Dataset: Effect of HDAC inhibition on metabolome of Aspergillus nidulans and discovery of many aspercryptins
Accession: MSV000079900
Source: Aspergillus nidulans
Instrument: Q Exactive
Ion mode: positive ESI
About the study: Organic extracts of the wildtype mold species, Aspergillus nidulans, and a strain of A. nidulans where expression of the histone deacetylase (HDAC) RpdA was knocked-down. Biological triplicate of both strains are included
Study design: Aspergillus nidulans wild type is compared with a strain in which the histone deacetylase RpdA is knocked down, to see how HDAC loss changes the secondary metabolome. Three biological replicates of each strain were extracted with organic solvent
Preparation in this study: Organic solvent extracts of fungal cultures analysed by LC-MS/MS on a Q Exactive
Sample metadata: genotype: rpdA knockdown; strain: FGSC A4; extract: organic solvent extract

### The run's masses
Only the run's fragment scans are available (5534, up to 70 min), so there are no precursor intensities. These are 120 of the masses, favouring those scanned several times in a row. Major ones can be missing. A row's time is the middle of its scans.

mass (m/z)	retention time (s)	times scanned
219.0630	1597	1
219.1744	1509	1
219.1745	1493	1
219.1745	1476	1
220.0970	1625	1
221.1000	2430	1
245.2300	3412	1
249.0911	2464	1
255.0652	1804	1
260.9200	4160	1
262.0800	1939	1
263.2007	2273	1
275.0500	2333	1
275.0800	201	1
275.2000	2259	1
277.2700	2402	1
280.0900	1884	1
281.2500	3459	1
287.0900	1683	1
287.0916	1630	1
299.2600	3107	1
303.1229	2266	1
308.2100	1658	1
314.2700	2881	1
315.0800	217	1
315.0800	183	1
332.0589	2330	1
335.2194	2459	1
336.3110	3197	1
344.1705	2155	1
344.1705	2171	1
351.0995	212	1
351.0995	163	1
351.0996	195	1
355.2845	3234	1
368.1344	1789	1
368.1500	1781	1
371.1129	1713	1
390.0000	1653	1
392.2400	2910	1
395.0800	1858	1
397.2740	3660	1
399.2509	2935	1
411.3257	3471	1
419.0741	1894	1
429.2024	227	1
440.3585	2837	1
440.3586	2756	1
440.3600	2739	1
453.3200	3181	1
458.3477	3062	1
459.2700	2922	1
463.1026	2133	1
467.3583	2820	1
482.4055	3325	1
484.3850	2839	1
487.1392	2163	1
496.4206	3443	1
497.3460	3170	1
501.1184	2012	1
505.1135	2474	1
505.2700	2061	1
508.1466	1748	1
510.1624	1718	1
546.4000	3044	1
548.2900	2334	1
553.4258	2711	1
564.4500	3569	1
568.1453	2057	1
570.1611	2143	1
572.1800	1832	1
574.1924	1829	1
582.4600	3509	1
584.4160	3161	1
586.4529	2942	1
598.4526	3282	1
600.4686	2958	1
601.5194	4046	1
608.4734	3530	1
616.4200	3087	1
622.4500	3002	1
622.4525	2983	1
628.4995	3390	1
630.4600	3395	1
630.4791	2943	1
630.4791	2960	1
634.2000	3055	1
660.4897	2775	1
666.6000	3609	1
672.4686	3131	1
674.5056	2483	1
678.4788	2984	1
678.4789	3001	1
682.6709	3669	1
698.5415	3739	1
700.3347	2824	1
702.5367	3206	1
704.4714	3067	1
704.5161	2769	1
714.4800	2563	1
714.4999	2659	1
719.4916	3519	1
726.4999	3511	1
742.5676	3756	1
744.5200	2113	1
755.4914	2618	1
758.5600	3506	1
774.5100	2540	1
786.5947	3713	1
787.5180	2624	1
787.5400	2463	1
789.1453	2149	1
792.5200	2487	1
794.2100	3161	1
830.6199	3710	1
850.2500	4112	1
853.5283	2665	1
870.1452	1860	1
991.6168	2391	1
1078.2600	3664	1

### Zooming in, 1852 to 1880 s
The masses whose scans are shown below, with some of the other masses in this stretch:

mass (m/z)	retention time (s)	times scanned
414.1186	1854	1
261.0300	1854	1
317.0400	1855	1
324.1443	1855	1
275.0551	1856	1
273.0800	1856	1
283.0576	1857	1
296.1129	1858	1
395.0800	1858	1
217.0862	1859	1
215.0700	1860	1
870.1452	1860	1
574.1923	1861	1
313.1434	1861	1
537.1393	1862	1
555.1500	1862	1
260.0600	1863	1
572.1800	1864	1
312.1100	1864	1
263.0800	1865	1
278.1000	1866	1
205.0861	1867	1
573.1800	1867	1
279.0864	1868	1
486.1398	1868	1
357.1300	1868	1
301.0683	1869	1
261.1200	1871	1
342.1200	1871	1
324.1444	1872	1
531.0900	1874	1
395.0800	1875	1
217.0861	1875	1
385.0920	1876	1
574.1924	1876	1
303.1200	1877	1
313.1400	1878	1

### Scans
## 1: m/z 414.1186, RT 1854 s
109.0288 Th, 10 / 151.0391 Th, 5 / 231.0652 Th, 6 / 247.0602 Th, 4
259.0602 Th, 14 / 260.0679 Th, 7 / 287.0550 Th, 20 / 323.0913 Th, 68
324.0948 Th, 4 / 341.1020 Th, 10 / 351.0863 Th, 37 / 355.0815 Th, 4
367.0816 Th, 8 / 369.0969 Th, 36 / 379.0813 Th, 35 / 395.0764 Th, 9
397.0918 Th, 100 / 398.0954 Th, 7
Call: Likely formula C21H16O8 ([M+NH4]+, ion C21H20NO8+). Confidence 0.95.
Fragment ions:
109.0288 C6H5O2+
151.0391 C8H7O3+
231.0652 C13H11O4+ loss of C8H9NO4
247.0602 C13H11O5+ loss of C8H9NO3
259.0602 C14H11O5+ loss of C7H9NO3
287.0550 C15H11O6+ loss of C6H9NO2
323.0913 C19H15O5+ loss of C2H5NO3
341.1020 C19H17O6+ loss of C2H3NO2
351.0863 C20H15O6+ loss of CH5NO2
355.0815 C19H15O7+ loss of C2H5NO
367.0816 C20H15O7+ loss of CH5NO
369.0969 C20H17O7+ loss of CH3NO
379.0813 C21H15O7+ loss of H2O + NH3
397.0918 C21H17O8+ loss of NH3
Chance of each structure for C21H16O8 [M+NH4]+:
CC1=CC(=O)C2(O)C(=O)C3=C(O)C(=O)C4=C(Oc5cc(C)cc(O)c5O4)C3(C)C12: 0.23
CC1=CC(=O)C2(O)C(=O)C3=C(O)C(=O)C4=C(Oc5c(O)cc(C)cc5O4)C3(C)C12: 0.16
something else: 0.61

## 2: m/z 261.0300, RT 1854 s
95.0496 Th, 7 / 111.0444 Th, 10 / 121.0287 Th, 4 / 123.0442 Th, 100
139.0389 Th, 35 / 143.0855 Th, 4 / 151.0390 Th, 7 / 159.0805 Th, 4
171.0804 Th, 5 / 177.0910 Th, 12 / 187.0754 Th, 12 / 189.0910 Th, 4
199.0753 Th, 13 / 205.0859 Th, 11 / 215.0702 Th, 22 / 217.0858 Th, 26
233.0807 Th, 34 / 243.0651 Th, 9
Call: Fragments with one fitting formula: 95.0496 C6H7O+.

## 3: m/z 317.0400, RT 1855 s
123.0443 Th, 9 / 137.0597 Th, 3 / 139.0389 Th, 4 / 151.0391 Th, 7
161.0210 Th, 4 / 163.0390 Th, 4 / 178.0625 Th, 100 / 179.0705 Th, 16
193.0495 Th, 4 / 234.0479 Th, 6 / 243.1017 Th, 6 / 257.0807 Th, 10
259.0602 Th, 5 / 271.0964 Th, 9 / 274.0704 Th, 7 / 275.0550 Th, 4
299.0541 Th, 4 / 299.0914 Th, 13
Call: Probably not a sample metabolite as such: calcium adduct ion, CaC14H15NO3S+. Confidence 0.56.

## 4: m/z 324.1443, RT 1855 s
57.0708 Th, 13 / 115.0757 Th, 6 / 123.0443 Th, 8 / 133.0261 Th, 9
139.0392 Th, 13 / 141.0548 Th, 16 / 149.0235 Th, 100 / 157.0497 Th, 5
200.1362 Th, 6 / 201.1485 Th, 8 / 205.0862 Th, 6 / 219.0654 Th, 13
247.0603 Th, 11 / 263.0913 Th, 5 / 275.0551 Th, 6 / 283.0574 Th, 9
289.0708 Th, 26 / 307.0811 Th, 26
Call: Likely formula C16H18O6 ([M+NH4]+, ion C16H22NO6+). Confidence 0.84.
Fragment ions:
57.0708 C4H9+
115.0757 C6H11O2+
123.0443 C7H7O2+
139.0392 C7H7O3+ loss of C9H15NO3
141.0548 C7H9O3+ loss of C9H13NO3
149.0235 C8H5O3+ loss of C8H17NO3
157.0497 C7H9O4+ loss of C9H13NO2
205.0862 C12H13O3+ loss of C4H9NO3
219.0654 C12H11O4+ loss of C4H11NO2
247.0603 C13H11O5+
263.0913 C14H15O5+ loss of C2H7NO

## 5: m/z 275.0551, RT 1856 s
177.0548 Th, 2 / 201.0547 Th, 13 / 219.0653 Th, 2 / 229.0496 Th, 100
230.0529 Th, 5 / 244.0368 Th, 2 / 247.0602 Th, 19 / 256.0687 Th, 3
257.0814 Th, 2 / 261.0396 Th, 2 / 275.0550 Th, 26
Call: Ion formula C14H11O6+; adduct and structure open. Confidence 1.00.
Fragment ions:
201.0547 C12H9O3+ loss of C2H2O3
229.0496 C13H9O4+ loss of CH2O2
247.0602 C13H11O5+ loss of CO
275.0550 C14H11O6+ (precursor)

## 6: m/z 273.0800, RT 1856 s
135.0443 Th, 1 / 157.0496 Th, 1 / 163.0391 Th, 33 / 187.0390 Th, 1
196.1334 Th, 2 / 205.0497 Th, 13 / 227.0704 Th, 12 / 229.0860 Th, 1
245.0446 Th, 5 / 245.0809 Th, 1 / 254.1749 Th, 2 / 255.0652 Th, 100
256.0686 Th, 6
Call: Probably not a sample metabolite as such: calcium adduct ion, CaC14H17O3+. Confidence 0.57.

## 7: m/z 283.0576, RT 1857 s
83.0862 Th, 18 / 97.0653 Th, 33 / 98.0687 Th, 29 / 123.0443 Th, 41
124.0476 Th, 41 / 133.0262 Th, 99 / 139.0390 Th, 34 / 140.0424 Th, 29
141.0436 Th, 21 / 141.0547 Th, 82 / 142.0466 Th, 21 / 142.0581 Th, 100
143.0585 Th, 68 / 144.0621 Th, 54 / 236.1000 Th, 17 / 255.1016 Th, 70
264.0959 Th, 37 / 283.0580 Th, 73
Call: Ion formula C14H12NaO5+; adduct and structure open. This ion alone may not settle the call.

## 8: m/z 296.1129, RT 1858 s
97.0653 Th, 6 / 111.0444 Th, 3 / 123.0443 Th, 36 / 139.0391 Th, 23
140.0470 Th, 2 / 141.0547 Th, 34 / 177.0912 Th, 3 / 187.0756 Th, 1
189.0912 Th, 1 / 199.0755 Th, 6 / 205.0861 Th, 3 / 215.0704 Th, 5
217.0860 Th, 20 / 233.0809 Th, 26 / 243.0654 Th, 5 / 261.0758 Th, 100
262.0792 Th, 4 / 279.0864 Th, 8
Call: Ion formula C14H18NO6+; adduct and structure open. Confidence 1.00.
Fragment ions:
97.0653 C6H9O+ loss of C8H9NO5
123.0443 C7H7O2+ loss of C7H11NO4
139.0391 C7H7O3+ loss of C7H11NO3
141.0547 C7H9O3+ loss of C7H9NO3
199.0755 C13H11O2+
215.0704 C13H11O3+
217.0860 C13H13O3+ loss of CH5NO3
233.0809 C13H13O4+ loss of CH5NO2
243.0654 C14H11O4+ loss of 2 H2O + NH3
261.0758 C14H13O5+ loss of H2O + NH3
279.0864 C14H15O6+ loss of NH3

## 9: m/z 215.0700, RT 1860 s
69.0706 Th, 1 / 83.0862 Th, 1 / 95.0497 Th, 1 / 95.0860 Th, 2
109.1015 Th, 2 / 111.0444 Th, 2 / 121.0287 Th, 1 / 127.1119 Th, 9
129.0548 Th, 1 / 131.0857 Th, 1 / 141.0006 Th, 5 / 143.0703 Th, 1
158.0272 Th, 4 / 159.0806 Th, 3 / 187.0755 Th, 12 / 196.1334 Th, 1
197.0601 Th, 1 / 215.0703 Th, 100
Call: Tentative composition C13H11O3+. This ion alone may not settle the call.

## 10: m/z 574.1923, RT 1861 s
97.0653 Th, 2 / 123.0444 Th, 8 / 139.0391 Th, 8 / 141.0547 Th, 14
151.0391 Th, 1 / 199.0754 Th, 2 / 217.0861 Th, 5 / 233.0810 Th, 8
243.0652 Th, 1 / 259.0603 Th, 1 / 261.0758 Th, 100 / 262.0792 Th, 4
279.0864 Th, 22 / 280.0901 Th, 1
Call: Ranked ion formulas (unconfirmed): C28H32NO12+, score 0.83. If C28H32NO12+: peaks explained: 279.0864 C14H15O6+, 261.0758 C14H13O5+, 233.0810 C13H13O4+, 217.0861 C13H13O3+, 141.0547 C7H9O3+, 139.0391 C7H7O3+, 123.0444 C7H7O2+.

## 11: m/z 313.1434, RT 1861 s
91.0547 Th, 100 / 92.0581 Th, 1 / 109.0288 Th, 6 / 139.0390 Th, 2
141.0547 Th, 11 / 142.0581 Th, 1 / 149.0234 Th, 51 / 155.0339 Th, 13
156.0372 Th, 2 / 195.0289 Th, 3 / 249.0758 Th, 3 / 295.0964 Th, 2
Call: Ion formula C19H21O4+; adduct and structure open. Confidence 1.00. Class: Benzene and substituted derivatives.
Fragment ions:
91.0547 C7H7+
109.0288 C6H5O2+
141.0547 C7H9O3+ loss of C12H12O
149.0234 C8H5O3+ loss of C11H16O
155.0339 C7H7O4+ loss of C12H14

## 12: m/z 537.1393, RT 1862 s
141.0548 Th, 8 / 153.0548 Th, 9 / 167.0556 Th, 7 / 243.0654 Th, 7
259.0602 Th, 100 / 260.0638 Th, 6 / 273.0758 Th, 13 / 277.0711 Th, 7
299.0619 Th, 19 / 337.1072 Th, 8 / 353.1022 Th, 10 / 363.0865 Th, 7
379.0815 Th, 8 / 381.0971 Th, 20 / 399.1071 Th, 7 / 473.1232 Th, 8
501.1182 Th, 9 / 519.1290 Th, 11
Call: Likely formula C28H24O11 ([M+H]+, ion C28H25O11+). Confidence 0.85.
Fragment ions:
141.0548 C7H9O3+
153.0548 C8H9O3+
167.0556 C5H11O6+
243.0654 C14H11O4+
259.0602 C14H11O5+
273.0758 C15H13O5+
277.0711 C14H13O6+
299.0619 C9H15O11+
337.1072 C20H17O5+
353.1022 C20H17O6+ loss of C8H8O5
363.0865 C21H15O6+ loss of C7H10O5
379.0815 C21H15O7+ loss of C7H10O4
381.0971 C21H17O7+ loss of C7H8O4
399.1071 C21H19O8+ loss of C7H6O3
473.1232 C27H21O8+ loss of CH2O2 + H2O
501.1182 C28H21O9+ loss of 2 H2O
519.1290 C28H23O10+ loss of H2O

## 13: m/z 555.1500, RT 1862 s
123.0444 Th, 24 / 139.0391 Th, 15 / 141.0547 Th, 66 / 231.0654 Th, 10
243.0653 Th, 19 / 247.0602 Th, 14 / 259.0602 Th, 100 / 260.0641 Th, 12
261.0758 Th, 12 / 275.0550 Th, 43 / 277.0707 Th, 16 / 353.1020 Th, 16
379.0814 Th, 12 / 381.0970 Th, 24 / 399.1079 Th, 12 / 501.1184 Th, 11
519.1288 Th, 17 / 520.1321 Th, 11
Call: Likely formula C28H26O12 ([M+H]+, ion C28H27O12+). Confidence 0.87.
Fragment ions:
123.0444 C7H7O2+
139.0391 C7H7O3+
141.0547 C7H9O3+
231.0654 C13H11O4+
243.0653 C14H11O4+
247.0602 C13H11O5+
259.0602 C14H11O5+
261.0758 C14H13O5+
275.0550 C14H11O6+
277.0707 C14H13O6+
353.1020 C20H17O6+
379.0814 C21H15O7+ loss of C7H12O5
381.0970 C21H17O7+ loss of C7H10O5
399.1079 C21H19O8+ loss of C7H8O4
501.1184 C28H21O9+ loss of 3 H2O
519.1288 C28H23O10+ loss of 2 H2O

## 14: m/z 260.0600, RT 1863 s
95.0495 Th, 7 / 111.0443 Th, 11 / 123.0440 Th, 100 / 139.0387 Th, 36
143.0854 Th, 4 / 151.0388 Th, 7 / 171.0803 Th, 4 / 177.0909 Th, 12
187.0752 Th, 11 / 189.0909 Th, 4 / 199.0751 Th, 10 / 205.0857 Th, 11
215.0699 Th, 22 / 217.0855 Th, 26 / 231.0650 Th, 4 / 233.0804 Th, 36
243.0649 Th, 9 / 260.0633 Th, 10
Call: Fragments with one fitting formula: 111.0443 C6H7O2+, 95.0495 C6H7O+.

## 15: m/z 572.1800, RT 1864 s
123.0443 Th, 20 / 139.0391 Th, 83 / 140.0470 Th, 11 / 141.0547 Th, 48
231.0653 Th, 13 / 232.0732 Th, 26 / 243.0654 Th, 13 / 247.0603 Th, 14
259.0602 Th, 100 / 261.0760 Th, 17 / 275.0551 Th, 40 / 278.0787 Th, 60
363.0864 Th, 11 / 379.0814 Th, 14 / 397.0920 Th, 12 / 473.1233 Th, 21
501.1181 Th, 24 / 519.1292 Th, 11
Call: Fragments with one fitting formula: 123.0443 C7H7O2+.

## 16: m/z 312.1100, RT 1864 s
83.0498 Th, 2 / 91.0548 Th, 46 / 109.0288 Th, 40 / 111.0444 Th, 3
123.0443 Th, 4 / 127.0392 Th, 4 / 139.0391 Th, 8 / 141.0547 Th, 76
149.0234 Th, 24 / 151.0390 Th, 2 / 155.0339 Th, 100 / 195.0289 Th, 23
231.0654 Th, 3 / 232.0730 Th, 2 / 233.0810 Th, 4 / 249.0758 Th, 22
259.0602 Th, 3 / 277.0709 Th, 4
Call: Ranked ion formulas (unconfirmed): C11H22NO7S+, score 0.08. Fragments with one fitting formula: 109.0288 C6H5O2+, 91.0548 C7H7+. Commonly read as 91.0548 (benzyl or tropylium), though other structures fit.

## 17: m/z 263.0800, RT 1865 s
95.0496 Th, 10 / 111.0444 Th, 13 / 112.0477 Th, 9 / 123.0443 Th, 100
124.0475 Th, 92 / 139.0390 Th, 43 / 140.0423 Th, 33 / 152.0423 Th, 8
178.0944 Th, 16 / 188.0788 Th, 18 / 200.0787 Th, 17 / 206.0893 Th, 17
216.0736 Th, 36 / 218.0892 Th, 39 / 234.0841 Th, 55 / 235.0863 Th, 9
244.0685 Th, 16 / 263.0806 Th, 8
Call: Fragments with one fitting formula: 123.0443 C7H7O2+, 111.0444 C6H7O2+, 95.0496 C6H7O+.

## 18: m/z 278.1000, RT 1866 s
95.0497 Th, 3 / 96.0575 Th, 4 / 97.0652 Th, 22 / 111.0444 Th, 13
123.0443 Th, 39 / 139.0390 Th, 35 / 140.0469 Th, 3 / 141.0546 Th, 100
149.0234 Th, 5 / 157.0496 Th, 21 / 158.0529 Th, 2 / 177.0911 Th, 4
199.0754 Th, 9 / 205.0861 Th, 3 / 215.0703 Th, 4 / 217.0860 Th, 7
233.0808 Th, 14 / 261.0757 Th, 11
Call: Ranked ion formulas (unconfirmed): C12H17NNaO5+, score 0.13. Fragments with one fitting formula: 123.0443 C7H7O2+, 111.0444 C6H7O2+, 97.0652 C6H9O+.

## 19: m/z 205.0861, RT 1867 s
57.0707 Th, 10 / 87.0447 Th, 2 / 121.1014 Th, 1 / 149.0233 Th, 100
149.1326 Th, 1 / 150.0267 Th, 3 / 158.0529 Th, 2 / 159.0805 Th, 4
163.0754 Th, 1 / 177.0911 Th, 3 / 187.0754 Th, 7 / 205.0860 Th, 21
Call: Ion formula C12H13O3+; adduct and structure open. Confidence 1.00.
Fragment ions:
57.0707 C4H9+ loss of C8H4O3
149.0233 C8H5O3+ loss of C4H8
159.0805 C11H11O+ loss of CH2O2
187.0754 C12H11O2+ loss of H2O
205.0860 C12H13O3+ (precursor)

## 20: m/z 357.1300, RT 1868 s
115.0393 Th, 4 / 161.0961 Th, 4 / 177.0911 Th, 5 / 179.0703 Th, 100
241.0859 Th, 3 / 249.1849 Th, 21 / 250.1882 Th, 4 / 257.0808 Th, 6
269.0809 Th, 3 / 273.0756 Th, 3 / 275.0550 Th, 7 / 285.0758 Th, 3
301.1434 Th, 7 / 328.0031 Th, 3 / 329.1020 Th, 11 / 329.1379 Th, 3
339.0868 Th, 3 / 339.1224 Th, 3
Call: The ion at 179.0703 would be the monomer if this is a proton-bound dimer. Ranked ion formulas (unconfirmed): C18H22NaO6+, score 0.17.

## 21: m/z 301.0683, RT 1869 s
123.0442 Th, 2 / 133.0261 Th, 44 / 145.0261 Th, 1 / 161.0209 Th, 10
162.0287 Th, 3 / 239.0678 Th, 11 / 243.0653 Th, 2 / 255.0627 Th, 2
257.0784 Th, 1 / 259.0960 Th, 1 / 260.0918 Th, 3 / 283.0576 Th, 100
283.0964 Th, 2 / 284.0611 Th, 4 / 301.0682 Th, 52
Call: Likely formula C14H14O6 ([M+Na]+, ion C14H14NaO6+). Confidence 0.89.
Fragment ions:
133.0261 C6H6NaO2+ loss of C8H8O4
161.0209 C7H6NaO3+ loss of C7H8O3
239.0678 C13H12NaO3+ loss of CH2O3
283.0576 C14H12NaO5+ loss of H2O
301.0682 C14H14NaO6+ (precursor)

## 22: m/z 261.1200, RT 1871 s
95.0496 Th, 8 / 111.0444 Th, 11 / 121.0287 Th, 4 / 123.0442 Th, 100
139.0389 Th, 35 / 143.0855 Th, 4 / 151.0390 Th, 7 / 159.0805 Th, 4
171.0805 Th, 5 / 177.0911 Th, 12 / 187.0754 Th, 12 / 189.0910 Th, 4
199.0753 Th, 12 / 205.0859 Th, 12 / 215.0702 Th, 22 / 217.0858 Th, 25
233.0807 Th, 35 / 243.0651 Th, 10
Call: Probably not a sample metabolite as such: calcium adduct ion, CaC11H25O2S+. Confidence 0.51.

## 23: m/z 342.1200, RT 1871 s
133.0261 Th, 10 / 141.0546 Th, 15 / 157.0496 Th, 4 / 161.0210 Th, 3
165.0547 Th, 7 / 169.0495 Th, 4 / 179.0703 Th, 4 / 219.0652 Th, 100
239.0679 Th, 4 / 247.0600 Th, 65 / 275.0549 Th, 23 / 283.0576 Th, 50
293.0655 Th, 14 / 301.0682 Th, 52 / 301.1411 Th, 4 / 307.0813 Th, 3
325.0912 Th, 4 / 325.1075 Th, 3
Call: Likely formula C15H16O8 ([M+NH4]+, ion C15H20NO8+). Confidence 1.00.
Fragment ions:
141.0546 C7H9O3+
157.0496 C7H9O4+ loss of C8H11NO4
165.0547 C9H9O3+ loss of C6H11NO5
169.0495 C8H9O4+ loss of C7H11NO4
179.0703 C10H11O3+ loss of C5H9NO5
219.0652 C12H11O4+ loss of C3H9NO4
247.0600 C13H11O5+
275.0549 C14H11O6+
293.0655 C14H13O7+

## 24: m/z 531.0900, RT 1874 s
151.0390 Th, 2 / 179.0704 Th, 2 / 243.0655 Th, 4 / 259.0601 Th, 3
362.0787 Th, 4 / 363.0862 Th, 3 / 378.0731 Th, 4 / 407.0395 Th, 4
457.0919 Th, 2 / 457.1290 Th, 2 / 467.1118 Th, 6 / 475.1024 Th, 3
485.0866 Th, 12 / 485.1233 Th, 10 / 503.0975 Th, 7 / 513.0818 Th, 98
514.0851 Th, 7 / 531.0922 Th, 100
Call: Tentative composition C26H20NaO11+. Confidence 0.58.
Fragment ions:
485.0866 C25H18NaO9+ loss of CH2O2
503.0975 C25H20NaO10+ loss of CO
513.0818 C26H18NaO10+ loss of H2O
531.0922 C26H20NaO11+ (precursor)

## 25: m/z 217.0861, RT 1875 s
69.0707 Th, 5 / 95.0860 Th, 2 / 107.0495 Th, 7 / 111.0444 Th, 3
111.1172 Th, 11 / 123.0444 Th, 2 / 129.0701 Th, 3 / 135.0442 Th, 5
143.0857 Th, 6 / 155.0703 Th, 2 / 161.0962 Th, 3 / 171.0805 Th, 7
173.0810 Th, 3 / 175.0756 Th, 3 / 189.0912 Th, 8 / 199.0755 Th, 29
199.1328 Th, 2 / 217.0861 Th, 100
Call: Ion formula C13H13O3+; adduct and structure open. Confidence 1.00.
Fragment ions:
69.0707 C5H9+ loss of C8H4O3
107.0495 C7H7O+ loss of C6H6O2
111.0444 C6H7O2+ loss of C7H6O
123.0444 C7H7O2+ loss of C6H6O
129.0701 C10H9+ loss of C3H4O3
135.0442 C8H7O2+ loss of C5H6O
143.0857 C11H11+ loss of C2H2O3
161.0962 C11H13O+ loss of C2O2
171.0805 C12H11O+ loss of CH2O2
175.0756 C11H11O2+ loss of C2H2O
189.0912 C12H13O2+ loss of CO
199.0755 C13H11O2+ loss of H2O
217.0861 C13H13O3+ (precursor)

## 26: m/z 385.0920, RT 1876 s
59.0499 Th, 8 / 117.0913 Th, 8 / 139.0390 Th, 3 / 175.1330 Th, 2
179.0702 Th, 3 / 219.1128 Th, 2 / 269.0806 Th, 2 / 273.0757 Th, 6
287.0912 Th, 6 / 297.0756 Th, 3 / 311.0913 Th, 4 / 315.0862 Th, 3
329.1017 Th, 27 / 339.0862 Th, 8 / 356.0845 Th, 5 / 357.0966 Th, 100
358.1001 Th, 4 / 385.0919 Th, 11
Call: Likely formula C20H16O8 ([M+H]+, ion C20H17O8+). Confidence 0.87.
Fragment ions:
59.0499 C3H7O+
273.0757 C15H13O5+ loss of C5H4O3
287.0912 C16H15O5+ loss of C4H2O3
329.1017 C18H17O6+ loss of C2O2
339.0862 C19H15O6+ loss of CH2O2
357.0966 C19H17O7+ loss of CO
385.0919 C20H17O8+ (precursor)

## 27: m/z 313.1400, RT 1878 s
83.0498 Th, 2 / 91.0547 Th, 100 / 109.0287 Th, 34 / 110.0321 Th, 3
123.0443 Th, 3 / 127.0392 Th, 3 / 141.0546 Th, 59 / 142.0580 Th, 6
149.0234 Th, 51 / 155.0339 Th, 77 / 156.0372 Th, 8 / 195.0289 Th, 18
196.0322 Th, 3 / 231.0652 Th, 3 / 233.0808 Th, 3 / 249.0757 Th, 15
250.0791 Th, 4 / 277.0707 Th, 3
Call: Tentative composition C14H21N2O6+. This ion alone may not settle the call. Confidence 0.85.
Fragment ions:
91.0547 C7H7+
109.0287 C6H5O2+
141.0546 C7H9O3+ loss of C7H12N2O3
149.0234 C8H5O3+ loss of C6H16N2O3
155.0339 C7H7O4+ loss of C7H14N2O2
195.0289 C9H7O5+ loss of C5H14N2O
249.0757 C13H13O5+

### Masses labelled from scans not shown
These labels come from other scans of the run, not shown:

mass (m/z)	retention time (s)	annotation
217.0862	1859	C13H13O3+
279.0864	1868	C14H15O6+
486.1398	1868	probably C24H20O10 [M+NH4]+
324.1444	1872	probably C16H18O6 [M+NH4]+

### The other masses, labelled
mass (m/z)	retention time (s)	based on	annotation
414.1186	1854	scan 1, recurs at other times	probably C21H16O8 [M+NH4]+ (perhaps background, or a peak's tail)
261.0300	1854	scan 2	unknown
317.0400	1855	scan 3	probably a calcium adduct ion
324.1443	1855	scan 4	probably C16H18O6 [M+NH4]+
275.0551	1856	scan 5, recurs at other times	C14H11O6+ (perhaps background, or a peak's tail)
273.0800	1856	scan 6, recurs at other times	probably a calcium adduct ion (perhaps background, or a peak's tail)
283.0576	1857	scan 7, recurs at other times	probably C14H12NaO5+ (perhaps background, or a peak's tail)
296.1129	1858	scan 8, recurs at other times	C14H18NO6+ (perhaps background, or a peak's tail)
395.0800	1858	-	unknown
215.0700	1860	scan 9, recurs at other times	tentatively C13H11O3+ (perhaps background, or a peak's tail)
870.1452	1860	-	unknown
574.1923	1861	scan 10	unknown
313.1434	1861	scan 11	C19H21O4+
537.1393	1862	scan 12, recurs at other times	probably C28H24O11 [M+H]+ (perhaps background, or a peak's tail)
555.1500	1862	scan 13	probably C28H26O12 [M+H]+
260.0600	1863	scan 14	unknown
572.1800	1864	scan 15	unknown
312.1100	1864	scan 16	unknown
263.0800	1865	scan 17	unknown
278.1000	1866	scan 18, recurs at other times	unknown (perhaps background, or a peak's tail)
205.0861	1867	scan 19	C12H13O3+
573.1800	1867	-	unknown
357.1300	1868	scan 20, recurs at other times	unknown (perhaps background, or a peak's tail)
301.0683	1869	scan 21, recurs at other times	probably C14H14O6 [M+Na]+ (perhaps background, or a peak's tail)
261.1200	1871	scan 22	probably a calcium adduct ion
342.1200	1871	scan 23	probably C15H16O8 [M+NH4]+
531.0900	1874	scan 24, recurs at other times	tentatively C26H20NaO11+ (perhaps background, or a peak's tail)
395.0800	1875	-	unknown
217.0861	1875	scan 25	C13H13O3+
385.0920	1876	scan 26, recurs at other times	probably C20H16O8 [M+H]+ (perhaps background, or a peak's tail)
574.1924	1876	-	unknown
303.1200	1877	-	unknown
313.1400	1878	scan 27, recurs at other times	tentatively C14H21N2O6+ (perhaps background, or a peak's tail)